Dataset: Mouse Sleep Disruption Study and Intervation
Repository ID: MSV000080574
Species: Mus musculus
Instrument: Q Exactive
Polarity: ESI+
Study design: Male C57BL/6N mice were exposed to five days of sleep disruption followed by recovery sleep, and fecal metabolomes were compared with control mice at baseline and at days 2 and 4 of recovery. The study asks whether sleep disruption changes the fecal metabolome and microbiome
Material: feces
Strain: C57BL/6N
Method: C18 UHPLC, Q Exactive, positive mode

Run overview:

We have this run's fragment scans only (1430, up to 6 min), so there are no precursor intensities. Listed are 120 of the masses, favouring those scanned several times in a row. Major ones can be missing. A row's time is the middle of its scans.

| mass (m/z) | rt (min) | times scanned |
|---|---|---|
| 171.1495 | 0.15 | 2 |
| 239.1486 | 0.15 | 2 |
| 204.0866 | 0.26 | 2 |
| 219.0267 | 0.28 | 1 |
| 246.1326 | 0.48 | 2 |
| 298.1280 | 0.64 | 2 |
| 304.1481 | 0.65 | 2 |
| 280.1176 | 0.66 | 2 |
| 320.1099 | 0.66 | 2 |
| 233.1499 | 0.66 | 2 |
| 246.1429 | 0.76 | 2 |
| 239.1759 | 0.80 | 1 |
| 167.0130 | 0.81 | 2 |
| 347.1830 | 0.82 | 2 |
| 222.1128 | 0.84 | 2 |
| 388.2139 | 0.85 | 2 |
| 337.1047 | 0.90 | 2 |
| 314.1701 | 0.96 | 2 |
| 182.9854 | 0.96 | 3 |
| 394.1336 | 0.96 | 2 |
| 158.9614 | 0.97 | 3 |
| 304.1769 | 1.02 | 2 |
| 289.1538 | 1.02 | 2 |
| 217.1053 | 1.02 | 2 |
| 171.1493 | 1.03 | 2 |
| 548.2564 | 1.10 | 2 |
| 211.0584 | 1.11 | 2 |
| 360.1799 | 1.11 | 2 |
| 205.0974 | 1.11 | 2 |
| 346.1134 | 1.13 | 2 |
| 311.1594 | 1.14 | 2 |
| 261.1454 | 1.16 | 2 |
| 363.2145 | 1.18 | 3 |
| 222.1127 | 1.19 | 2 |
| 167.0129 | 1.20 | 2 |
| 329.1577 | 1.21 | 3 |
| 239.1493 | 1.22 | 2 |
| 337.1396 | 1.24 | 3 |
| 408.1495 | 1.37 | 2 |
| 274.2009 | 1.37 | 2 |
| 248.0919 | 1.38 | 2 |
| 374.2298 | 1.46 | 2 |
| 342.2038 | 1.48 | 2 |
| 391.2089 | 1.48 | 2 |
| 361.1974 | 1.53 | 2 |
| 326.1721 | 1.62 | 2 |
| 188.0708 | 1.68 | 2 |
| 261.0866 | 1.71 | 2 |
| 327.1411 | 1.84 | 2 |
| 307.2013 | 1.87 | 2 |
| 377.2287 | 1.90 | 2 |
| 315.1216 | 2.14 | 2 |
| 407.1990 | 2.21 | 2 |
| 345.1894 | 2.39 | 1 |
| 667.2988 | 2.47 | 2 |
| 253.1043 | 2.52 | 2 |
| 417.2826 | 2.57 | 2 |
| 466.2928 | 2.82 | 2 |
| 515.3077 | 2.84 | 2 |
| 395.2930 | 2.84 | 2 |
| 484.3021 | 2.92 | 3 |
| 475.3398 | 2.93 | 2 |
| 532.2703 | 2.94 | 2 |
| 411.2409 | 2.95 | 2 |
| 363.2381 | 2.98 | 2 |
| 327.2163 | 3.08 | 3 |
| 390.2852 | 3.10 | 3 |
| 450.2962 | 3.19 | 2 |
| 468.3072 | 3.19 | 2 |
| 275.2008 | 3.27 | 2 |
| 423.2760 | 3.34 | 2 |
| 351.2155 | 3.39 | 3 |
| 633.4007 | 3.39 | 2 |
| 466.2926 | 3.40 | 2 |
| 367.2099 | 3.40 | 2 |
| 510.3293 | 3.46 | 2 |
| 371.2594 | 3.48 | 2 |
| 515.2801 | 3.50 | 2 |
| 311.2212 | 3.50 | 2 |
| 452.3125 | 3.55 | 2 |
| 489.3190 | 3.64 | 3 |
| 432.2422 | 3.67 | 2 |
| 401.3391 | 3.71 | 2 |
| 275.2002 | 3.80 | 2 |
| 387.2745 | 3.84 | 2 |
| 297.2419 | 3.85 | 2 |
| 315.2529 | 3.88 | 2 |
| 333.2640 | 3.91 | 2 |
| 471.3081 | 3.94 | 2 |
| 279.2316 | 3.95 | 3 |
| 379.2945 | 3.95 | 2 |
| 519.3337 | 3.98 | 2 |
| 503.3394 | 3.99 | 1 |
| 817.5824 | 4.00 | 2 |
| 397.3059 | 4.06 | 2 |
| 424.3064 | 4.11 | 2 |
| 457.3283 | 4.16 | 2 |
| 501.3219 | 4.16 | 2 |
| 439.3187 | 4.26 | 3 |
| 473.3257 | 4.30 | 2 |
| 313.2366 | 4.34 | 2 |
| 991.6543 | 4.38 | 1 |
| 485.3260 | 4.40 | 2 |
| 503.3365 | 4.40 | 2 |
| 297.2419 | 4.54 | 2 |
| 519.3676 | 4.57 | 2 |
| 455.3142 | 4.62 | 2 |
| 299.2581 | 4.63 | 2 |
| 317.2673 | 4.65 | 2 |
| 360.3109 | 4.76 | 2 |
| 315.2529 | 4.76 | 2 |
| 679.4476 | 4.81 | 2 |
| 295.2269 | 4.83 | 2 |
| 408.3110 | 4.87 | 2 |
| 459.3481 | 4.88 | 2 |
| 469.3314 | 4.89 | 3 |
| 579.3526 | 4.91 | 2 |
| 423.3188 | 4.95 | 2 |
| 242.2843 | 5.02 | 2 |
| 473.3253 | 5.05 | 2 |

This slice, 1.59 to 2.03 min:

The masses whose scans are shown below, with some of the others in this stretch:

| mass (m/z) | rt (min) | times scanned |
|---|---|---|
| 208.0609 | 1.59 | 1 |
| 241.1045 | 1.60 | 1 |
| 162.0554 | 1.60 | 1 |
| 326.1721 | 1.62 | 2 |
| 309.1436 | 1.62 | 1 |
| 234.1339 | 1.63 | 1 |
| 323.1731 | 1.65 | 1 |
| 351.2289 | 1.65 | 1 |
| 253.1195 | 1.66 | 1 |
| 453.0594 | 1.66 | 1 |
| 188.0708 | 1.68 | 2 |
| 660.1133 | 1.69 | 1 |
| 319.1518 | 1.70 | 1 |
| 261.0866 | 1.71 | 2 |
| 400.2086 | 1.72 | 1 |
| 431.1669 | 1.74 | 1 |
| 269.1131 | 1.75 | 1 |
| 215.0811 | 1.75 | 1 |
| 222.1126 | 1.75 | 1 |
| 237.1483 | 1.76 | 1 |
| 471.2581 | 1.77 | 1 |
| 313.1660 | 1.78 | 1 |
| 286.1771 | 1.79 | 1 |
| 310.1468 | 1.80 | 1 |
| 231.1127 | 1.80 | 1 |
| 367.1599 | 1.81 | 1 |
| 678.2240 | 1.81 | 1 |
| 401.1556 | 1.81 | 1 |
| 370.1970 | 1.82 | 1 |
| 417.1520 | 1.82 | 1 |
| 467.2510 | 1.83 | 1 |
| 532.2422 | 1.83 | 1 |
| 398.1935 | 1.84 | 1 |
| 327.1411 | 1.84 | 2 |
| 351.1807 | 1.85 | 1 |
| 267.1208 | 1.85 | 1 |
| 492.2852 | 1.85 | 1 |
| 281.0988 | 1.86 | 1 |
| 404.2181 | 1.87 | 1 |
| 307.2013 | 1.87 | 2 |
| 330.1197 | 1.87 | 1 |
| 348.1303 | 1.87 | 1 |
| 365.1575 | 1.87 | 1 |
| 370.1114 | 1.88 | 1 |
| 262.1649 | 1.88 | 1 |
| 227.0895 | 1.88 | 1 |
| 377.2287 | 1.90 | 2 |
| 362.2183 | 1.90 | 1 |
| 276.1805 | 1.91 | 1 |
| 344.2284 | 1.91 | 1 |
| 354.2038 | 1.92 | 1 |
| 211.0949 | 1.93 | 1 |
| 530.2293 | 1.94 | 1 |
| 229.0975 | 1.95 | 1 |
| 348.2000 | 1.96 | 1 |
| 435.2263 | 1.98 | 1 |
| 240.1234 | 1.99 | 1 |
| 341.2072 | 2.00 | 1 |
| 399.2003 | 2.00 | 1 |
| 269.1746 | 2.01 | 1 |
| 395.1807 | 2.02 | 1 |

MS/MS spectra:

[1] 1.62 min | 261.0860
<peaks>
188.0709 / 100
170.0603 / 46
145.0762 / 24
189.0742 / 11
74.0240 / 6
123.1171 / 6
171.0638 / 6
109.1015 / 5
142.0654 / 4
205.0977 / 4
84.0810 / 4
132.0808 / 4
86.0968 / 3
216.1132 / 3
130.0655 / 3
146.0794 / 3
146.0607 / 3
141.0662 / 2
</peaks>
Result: [M+H]+ of C13H12N2O4, probably O=C(O)C1Cc2c([nH]c3ccccc23)C(C(=O)O)N1.
Ranked candidates for C13H12N2O4 [M+H]+: 70% O=C(O)C1Cc2c([nH]c3ccccc23)C(C(=O)O)N1; 30% other
Peak formulas, by exact mass: 205.0977 C11H13N2O2+; 188.0709 C11H10NO2+; 170.0603 C11H8NO+; 145.0762 C9H9N2+; 142.0654 C10H8N+; 74.0240 C2H4NO2+

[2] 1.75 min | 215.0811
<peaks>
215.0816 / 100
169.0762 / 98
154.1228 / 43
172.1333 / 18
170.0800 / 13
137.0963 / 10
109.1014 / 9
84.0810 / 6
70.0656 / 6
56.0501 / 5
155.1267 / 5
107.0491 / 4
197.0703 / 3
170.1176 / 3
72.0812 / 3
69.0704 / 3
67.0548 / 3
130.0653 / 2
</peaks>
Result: C12H11N2O2+; most likely C12H10N2O2 as [M+H]+. No structure assigned.
Ranked candidates for C12H10N2O2 [M+H]+: 48% 4,9-dihydro-3H-pyrido[3,4-b]indole-3-carboxylic acid, O=C(O)C1Cc2c([nH]c3ccccc23)C=N1; 52% other
Peak formulas, by exact mass: 215.0816 precursor; 169.0762 C11H9N2+; 107.0491 C7H7O+; 56.0501 C3H6N+

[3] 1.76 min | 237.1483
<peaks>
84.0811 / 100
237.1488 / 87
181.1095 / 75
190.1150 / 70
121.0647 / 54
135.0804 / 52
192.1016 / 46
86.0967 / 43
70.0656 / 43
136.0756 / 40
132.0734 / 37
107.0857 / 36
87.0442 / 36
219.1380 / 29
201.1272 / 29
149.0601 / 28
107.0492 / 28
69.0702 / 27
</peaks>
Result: Neutral losses: H2O to 219.1380, 2 H2O to 201.1272. Fragments with one fitting formula: 107.0857 C8H11+, 87.0442 C4H7O2+, 86.0967 C5H12N+, 84.0811 C5H10N+, 70.0656 C4H8N+, 69.0702 C5H9+. Often a marker: 86.0967 (leucine or isoleucine immonium), 84.0811 (lysine or pipecolate immonium), 70.0656 (proline immonium); isomers are possible. No formula scored well. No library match.

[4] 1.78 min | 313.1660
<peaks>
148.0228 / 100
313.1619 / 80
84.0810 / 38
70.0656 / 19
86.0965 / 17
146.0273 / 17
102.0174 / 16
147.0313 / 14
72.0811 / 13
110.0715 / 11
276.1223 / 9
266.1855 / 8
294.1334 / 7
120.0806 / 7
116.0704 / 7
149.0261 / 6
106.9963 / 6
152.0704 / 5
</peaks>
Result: Fragments with one fitting formula: 120.0806 C8H10N+, 116.0704 C5H10NO2+, 86.0965 C5H12N+, 84.0810 C5H10N+, 72.0811 C4H10N+, 70.0656 C4H8N+. Often a marker: 86.0965 (leucine or isoleucine immonium), 84.0810 (lysine or pipecolate immonium), 70.0656 (proline immonium); isomers are possible. No formula scored well. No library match.

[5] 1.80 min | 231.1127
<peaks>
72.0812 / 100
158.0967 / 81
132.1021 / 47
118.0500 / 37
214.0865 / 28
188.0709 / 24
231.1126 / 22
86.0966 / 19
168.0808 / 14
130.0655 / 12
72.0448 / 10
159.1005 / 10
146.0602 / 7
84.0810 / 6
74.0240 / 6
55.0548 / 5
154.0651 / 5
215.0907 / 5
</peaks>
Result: Tentatively Tetrahydroharman-3-carboxylic acid, CC1NC(C(=O)O)Cc2c1[nH]c1ccccc21 (C13H14N2O2, [M+H]+).
Ranked candidates for C13H14N2O2 [M+H]+: 52% Tetrahydroharman-3-carboxylic acid, CC1NC(C(=O)O)Cc2c1[nH]c1ccccc21; 48% other
Peak formulas, by exact mass: 231.1126 precursor; 214.0865 C13H12NO2+; 188.0709 C11H10NO2+; 168.0808 C12H10N+; 158.0967 C11H12N+; 154.0651 C11H8N+; 146.0602 C9H8NO+; 130.0655 C9H8N+; 84.0810 C5H10N+; 74.0240 C2H4NO2+; 72.0812 C4H10N+; 72.0448 C3H6NO+; 55.0548 C4H7+

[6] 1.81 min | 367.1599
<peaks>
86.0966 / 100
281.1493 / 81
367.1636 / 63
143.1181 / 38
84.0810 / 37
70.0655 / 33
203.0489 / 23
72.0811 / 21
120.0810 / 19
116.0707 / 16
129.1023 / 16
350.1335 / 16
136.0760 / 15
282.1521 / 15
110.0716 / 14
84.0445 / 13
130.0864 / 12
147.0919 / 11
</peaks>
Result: Ion formula probably C16H23N4O6+.
Peak formulas, by exact mass: 367.1636 precursor; 350.1335 C16H20N3O6+; 281.1493 C14H21N2O4+; 147.0919 C9H11N2+; 143.1181 C7H15N2O+; 136.0760 C8H10NO+; 130.0864 C6H12NO2+; 129.1023 C6H13N2O+; 120.0810 C8H10N+; 116.0707 C5H10NO2+; 110.0716 C5H8N3+; 86.0966 C5H12N+; 84.0810 C5H10N+; 84.0445 C4H6NO+; 72.0811 C4H10N+; 70.0655 C4H8N+

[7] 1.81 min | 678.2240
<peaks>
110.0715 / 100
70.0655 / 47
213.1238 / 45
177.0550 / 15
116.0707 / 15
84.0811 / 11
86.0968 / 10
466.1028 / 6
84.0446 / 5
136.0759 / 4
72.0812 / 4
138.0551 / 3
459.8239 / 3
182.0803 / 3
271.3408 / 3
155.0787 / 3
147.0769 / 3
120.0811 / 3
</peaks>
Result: Fragments with one fitting formula: 116.0707 C5H10NO2+, 86.0968 C5H12N+, 84.0811 C5H10N+, 84.0446 C4H6NO+, 70.0655 C4H8N+. Often a marker: 70.0655 (proline immonium); isomers are possible. No formula scored well. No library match.

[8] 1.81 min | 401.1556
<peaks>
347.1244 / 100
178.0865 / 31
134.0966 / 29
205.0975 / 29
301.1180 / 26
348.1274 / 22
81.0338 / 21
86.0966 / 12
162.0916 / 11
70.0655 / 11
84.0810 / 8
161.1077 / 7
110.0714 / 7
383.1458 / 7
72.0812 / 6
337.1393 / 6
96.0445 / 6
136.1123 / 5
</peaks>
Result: Neutral losses: 3 H2O to 347.1244. Ranked ion formulas (unconfirmed): C17H25N2O9+ 0.77. The first would be C17H24N2O9 as [M+H]+. Assuming C17H25N2O9+: assigned ions: 383.1458 C17H23N2O8+, 347.1244 C17H19N2O6+, 337.1393 C16H21N2O6+, 301.1180 C16H17N2O4+, 205.0975 C11H13N2O2+, 178.0865 C10H12NO2+, 162.0916 C10H12NO+, 161.1077 C10H13N2+, 136.1123 C9H14N+, 134.0966 C9H12N+, 96.0445 C5H6NO+, 86.0966 C5H12N+, 84.0810 C5H10N+, 81.0338 C5H5O+, 72.0812 C4H10N+, 70.0655 C4H8N+. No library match.

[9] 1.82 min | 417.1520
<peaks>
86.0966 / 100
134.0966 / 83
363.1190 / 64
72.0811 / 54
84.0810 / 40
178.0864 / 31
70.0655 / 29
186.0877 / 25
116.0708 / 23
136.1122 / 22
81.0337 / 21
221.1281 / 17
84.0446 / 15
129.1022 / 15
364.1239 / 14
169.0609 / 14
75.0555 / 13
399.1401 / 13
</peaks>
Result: Neutral losses: H2O to 399.1401, 3 H2O to 363.1190. Fragments with one fitting formula: 169.0609 C7H9N2O3+, 136.1122 C9H14N+, 134.0966 C9H12N+, 116.0708 C5H10NO2+, 86.0966 C5H12N+, 84.0810 C5H10N+, 84.0446 C4H6NO+, 81.0337 C5H5O+, 75.0555 C2H7N2O+, 72.0811 C4H10N+, 70.0655 C4H8N+. Often a marker: 86.0966 (leucine or isoleucine immonium), 84.0810 (lysine or pipecolate immonium), 84.0446 (glutamate or glutamine fragment); isomers are possible. Ranked ion formulas (unconfirmed): C18H21N6O6+ 0.45; C17H25N2O10+ 0.14. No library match.

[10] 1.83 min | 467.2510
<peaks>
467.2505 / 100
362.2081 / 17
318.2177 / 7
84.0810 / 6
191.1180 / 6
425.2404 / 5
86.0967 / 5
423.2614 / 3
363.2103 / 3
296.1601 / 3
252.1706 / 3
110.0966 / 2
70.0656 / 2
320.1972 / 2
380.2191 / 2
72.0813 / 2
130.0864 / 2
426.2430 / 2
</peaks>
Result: Ion formula probably C22H35N4O7+.
Ranked candidates for C22H34N4O7 [M+H]+: 11% CC(=O)NC(CCCCN=c1ccn(CCCCC(NC(C)=O)C(=O)O)c(C)c1O)C(=O)O; 89% other
Peak formulas, by exact mass: 467.2505 precursor; 425.2404 C20H33N4O6+; 423.2614 C21H35N4O5+; 380.2191 C19H30N3O5+; 362.2081 C19H28N3O4+; 320.1972 C17H26N3O3+; 318.2177 C18H28N3O2+; 296.1601 C14H22N3O4+; 252.1706 C13H22N3O2+; 191.1180 C11H15N2O+; 130.0864 C6H12NO2+; 110.0966 C7H12N+; 86.0967 C5H12N+; 84.0810 C5H10N+; 72.0813 C4H10N+; 70.0656 C4H8N+

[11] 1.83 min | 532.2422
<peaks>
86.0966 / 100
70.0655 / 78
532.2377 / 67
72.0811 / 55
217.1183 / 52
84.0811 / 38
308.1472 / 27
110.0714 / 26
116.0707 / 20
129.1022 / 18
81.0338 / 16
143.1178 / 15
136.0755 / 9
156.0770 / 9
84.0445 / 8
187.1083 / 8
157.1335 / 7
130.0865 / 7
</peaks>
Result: Fragments with one fitting formula: 130.0865 C6H12NO2+, 116.0707 C5H10NO2+, 86.0966 C5H12N+, 84.0811 C5H10N+, 84.0445 C4H6NO+, 81.0338 C5H5O+, 72.0811 C4H10N+, 70.0655 C4H8N+. Often a marker: 86.0966 (leucine or isoleucine immonium), 84.0811 (lysine or pipecolate immonium), 70.0655 (proline immonium); isomers are possible. No formula scored well. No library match.

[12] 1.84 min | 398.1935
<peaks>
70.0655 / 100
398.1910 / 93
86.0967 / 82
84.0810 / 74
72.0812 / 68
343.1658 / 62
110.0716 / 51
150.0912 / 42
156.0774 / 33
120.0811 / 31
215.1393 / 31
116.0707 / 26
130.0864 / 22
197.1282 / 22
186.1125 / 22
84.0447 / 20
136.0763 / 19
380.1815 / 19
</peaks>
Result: Ion formula probably C18H28N3O7+.
Peak formulas, by exact mass: 398.1910 precursor; 380.1815 C18H26N3O6+; 215.1393 C10H19N2O3+; 197.1282 C10H17N2O2+; 186.1125 C9H16NO3+; 156.0774 C6H10N3O2+; 150.0912 C9H12NO+; 136.0763 C8H10NO+; 130.0864 C6H12NO2+; 120.0811 C8H10N+; 116.0707 C5H10NO2+; 110.0716 C5H8N3+; 86.0967 C5H12N+; 84.0810 C5H10N+; 84.0447 C4H6NO+; 72.0812 C4H10N+; 70.0655 C4H8N+

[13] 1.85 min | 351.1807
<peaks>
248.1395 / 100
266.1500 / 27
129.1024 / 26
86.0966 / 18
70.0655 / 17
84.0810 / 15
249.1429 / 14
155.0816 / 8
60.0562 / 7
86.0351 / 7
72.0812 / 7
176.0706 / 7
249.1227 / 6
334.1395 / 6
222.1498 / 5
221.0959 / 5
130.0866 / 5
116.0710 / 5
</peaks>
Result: Fragments with one fitting formula: 86.0966 C5H12N+, 84.0810 C5H10N+, 72.0812 C4H10N+, 70.0655 C4H8N+. Often a marker: 86.0966 (leucine or isoleucine immonium), 84.0810 (lysine or pipecolate immonium), 70.0655 (proline immonium); isomers are possible. No formula scored well. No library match.

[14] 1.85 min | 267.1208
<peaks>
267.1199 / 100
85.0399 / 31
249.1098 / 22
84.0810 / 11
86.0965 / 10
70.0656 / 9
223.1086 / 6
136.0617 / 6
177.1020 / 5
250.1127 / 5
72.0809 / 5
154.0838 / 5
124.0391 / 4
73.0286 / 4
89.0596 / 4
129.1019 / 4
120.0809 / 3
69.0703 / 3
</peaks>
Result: Neutral losses: H2O to 249.1098. Ranked ion formulas (unconfirmed): C10H15N6O3+ 0.59. The first would be C10H14N6O3 as [M+H]+. Assuming C10H15N6O3+: assigned ions: 249.1098 C10H13N6O2+, 136.0617 C5H6N5+, 129.1019 C6H13N2O+, 124.0391 C6H6NO2+, 89.0596 C4H9O2+, 86.0965 C5H12N+, 85.0399 C3H5N2O+, 84.0810 C5H10N+, 73.0286 C3H5O2+, 72.0809 C4H10N+, 70.0656 C4H8N+, 69.0703 C5H9+. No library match.

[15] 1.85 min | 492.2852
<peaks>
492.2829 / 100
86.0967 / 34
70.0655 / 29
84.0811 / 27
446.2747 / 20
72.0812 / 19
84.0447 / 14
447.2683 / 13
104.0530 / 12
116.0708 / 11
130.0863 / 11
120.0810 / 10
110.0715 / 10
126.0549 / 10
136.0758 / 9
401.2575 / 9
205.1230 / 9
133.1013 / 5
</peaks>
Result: Fragments with one fitting formula: 120.0810 C8H10N+, 116.0708 C5H10NO2+, 86.0967 C5H12N+, 84.0811 C5H10N+, 84.0447 C4H6NO+, 72.0812 C4H10N+, 70.0655 C4H8N+. Often a marker: 120.0810 (phenylalanine immonium), 86.0967 (leucine or isoleucine immonium), 84.0811 (lysine or pipecolate immonium); isomers are possible. Ranked ion formulas (unconfirmed): C29H38N3O4+ 0.14. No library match.

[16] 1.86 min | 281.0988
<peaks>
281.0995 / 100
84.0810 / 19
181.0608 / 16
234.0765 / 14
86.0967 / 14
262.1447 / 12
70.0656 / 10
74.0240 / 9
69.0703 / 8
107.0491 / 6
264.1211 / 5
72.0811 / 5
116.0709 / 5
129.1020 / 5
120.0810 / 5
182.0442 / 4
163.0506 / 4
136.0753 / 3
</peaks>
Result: Tentatively H-met-met-oh, CSCCC(N)C(=O)NC(CCSC)C(=O)O or a related isomer (C10H20N2O3S2, [M+H]+). Class: Carboxylic acids and derivatives. A better scan would help confirm this.
Peak formulas, by exact mass: 281.0995 precursor; 136.0753 C8H10NO+; 129.1020 C6H13N2O+; 120.0810 C8H10N+; 116.0709 C5H10NO2+; 107.0491 C7H7O+; 86.0967 C5H12N+; 84.0810 C5H10N+; 74.0240 C2H4NO2+; 72.0811 C4H10N+; 70.0656 C4H8N+; 69.0703 C5H9+

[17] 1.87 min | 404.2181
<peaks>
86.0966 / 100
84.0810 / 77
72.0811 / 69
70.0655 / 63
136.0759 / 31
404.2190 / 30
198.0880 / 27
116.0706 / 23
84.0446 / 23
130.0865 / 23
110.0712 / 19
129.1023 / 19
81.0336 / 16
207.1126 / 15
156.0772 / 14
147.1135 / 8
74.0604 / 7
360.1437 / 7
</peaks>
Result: Fragments with one fitting formula: 136.0759 C8H10NO+, 130.0865 C6H12NO2+, 116.0706 C5H10NO2+, 110.0712 C5H8N3+, 86.0966 C5H12N+, 84.0810 C5H10N+, 84.0446 C4H6NO+, 74.0604 C3H8NO+, 72.0811 C4H10N+, 70.0655 C4H8N+. Often a marker: 136.0759 (tyrosine immonium), 110.0712 (histidine immonium), 86.0966 (leucine or isoleucine immonium); isomers are possible. Ranked ion formulas (unconfirmed): C21H30N3O5+ 0.40. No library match.

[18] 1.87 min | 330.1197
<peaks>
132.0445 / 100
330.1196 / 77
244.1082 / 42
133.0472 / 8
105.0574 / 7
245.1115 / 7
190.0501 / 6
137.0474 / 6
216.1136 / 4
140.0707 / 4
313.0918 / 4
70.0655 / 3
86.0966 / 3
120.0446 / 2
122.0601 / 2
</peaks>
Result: No formula scored well. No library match.

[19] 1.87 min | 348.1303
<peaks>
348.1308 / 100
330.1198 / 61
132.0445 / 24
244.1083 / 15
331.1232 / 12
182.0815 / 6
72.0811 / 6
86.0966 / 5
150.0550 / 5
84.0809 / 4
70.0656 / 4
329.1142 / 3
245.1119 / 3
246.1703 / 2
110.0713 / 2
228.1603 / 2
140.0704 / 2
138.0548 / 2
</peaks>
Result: Neutral losses: H2O to 330.1198. Fragments with one fitting formula: 86.0966 C5H12N+, 84.0809 C5H10N+, 72.0811 C4H10N+, 70.0656 C4H8N+. No formula scored well. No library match.

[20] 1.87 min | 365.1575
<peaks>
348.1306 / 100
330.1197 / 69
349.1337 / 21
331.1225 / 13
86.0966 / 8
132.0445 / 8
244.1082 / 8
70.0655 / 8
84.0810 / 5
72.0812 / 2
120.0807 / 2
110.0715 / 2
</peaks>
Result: Ion formula probably C15H21N6O5+.
Peak formulas, by exact mass: 348.1306 C15H18N5O5+; 330.1197 C15H16N5O4+; 244.1082 C13H14N3O2+; 132.0445 C8H6NO+; 86.0966 C5H12N+; 84.0810 C5H10N+; 70.0655 C4H8N+

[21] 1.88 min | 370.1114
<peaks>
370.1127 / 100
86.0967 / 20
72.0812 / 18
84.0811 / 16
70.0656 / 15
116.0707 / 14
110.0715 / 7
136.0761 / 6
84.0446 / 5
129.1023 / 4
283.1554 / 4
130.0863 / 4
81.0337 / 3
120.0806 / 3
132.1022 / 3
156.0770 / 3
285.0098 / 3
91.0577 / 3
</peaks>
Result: Fragments with one fitting formula: 136.0761 C8H10NO+, 132.1022 C6H14NO2+, 120.0806 C8H10N+, 116.0707 C5H10NO2+, 86.0967 C5H12N+, 84.0811 C5H10N+, 84.0446 C4H6NO+, 81.0337 C5H5O+, 72.0812 C4H10N+, 70.0656 C4H8N+. Often a marker: 136.0761 (tyrosine immonium), 120.0806 (phenylalanine immonium), 86.0967 (leucine or isoleucine immonium); isomers are possible. No formula scored well. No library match.

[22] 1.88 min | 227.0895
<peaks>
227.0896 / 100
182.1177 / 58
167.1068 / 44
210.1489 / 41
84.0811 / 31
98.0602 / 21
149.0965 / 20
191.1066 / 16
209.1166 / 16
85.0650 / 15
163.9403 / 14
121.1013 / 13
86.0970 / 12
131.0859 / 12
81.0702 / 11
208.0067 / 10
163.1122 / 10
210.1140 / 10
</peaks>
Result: Fragments with one fitting formula: 85.0650 C5H9O+, 84.0811 C5H10N+, 81.0702 C6H9+. Often a marker: 84.0811 (lysine or pipecolate immonium); isomers are possible. No formula scored well. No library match.

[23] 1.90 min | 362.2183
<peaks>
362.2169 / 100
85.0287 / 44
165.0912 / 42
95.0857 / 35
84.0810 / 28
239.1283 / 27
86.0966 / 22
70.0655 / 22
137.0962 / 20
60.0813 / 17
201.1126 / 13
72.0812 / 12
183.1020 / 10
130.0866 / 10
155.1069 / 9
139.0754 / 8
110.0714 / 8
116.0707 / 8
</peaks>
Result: Likely the lipid CAR 10:1;O3 (C17H31NO7, [M+H]+).
Peak formulas, by exact mass: 362.2169 precursor; 201.1126 C10H17O4+; 183.1020 C10H15O3+; 165.0912 C10H13O2+; 155.1069 C9H15O2+; 139.0754 C8H11O2+; 137.0962 C9H13O+; 130.0866 C6H12NO2+; 116.0707 C5H10NO2+; 95.0857 C7H11+; 86.0966 C5H12N+; 85.0287 C4H5O2+; 84.0810 C5H10N+; 72.0812 C4H10N+; 70.0655 C4H8N+; 60.0813 C3H10N+

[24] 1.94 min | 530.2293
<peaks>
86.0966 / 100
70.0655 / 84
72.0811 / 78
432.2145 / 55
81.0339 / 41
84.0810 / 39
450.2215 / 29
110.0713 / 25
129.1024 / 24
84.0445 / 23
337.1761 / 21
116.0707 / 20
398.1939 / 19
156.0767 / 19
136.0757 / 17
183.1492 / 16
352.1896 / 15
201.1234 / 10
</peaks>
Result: Fragments with one fitting formula: 156.0767 C6H10N3O2+, 116.0707 C5H10NO2+, 110.0713 C5H8N3+, 86.0966 C5H12N+, 84.0810 C5H10N+, 84.0445 C4H6NO+, 81.0339 C5H5O+, 72.0811 C4H10N+, 70.0655 C4H8N+. Often a marker: 110.0713 (histidine immonium), 86.0966 (leucine or isoleucine immonium), 84.0810 (lysine or pipecolate immonium); isomers are possible. No formula scored well. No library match.

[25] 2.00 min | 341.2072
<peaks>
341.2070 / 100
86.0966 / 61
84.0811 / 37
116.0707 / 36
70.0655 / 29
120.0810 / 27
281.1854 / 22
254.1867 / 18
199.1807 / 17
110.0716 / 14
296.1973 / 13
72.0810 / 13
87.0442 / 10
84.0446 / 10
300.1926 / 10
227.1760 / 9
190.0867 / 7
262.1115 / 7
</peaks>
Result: Ion formula probably C17H29N2O5+.
Peak formulas, by exact mass: 341.2070 precursor; 281.1854 C15H25N2O3+; 227.1760 C12H23N2O2+; 199.1807 C11H23N2O+; 120.0810 C8H10N+; 116.0707 C5H10NO2+; 87.0442 C4H7O2+; 86.0966 C5H12N+; 84.0811 C5H10N+; 84.0446 C4H6NO+; 72.0810 C4H10N+; 70.0655 C4H8N+

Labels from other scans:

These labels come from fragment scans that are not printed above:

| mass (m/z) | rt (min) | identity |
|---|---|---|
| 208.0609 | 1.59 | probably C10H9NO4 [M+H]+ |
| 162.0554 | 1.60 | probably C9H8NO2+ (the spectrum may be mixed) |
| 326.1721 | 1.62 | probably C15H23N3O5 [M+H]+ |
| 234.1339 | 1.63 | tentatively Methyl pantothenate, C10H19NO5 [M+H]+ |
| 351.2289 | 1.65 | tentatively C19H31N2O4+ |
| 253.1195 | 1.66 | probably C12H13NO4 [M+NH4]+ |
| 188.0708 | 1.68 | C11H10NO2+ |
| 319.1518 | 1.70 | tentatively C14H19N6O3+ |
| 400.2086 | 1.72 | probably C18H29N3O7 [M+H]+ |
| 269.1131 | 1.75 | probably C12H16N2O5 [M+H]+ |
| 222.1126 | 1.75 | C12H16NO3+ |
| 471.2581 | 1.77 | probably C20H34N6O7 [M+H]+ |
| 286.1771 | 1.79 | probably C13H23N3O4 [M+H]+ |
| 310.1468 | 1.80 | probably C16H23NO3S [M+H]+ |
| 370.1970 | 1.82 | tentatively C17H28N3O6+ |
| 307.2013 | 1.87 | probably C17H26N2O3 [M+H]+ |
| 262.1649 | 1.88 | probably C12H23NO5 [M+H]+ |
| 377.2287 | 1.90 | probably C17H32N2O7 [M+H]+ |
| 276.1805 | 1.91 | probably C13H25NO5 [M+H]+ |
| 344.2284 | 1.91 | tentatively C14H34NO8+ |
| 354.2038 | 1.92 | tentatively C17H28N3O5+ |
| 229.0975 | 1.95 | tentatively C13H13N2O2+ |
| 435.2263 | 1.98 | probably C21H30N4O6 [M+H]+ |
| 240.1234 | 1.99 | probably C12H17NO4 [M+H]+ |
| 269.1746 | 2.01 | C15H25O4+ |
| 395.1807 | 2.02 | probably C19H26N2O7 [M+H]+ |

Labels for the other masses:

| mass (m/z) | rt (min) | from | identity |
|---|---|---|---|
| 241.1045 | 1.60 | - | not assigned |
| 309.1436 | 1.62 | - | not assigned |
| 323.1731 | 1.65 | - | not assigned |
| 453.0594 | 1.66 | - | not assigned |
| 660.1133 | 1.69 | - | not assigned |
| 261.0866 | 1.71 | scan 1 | likely O=C(O)C1Cc2c([nH]c3ccccc23)C(C(=O)O)N1, C13H12N2O4 [M+H]+ |
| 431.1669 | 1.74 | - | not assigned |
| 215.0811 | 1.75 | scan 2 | probably C12H10N2O2 [M+H]+ |
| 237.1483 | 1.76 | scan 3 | not assigned |
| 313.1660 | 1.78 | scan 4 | not assigned |
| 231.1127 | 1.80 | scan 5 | tentatively Tetrahydroharman-3-carboxylic acid, C13H14N2O2 [M+H]+ |
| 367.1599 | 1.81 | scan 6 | tentatively C16H23N4O6+ |
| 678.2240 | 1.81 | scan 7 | not assigned |
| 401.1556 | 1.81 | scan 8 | not assigned |
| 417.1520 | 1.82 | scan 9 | not assigned |
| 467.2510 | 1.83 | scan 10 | tentatively C22H35N4O7+ |
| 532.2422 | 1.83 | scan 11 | not assigned |
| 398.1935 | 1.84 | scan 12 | tentatively C18H28N3O7+ |
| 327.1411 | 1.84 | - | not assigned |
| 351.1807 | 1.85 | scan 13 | not assigned |
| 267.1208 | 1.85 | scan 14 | not assigned |
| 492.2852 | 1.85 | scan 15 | not assigned |
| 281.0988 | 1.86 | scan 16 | tentatively H-met-met-oh or an isomer, C10H20N2O3S2 [M+H]+ |
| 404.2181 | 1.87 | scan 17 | not assigned |
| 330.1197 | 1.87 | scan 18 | not assigned |
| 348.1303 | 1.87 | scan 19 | not assigned |
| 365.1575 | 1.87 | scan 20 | tentatively C15H21N6O5+ |
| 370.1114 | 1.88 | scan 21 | not assigned |
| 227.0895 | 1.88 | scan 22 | not assigned |
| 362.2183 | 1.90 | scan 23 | likely CAR 10:1;O3, C17H31NO7 [M+H]+ |
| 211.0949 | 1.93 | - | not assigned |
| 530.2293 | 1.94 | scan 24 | not assigned |
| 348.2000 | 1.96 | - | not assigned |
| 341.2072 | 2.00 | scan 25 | tentatively C17H29N2O5+ |
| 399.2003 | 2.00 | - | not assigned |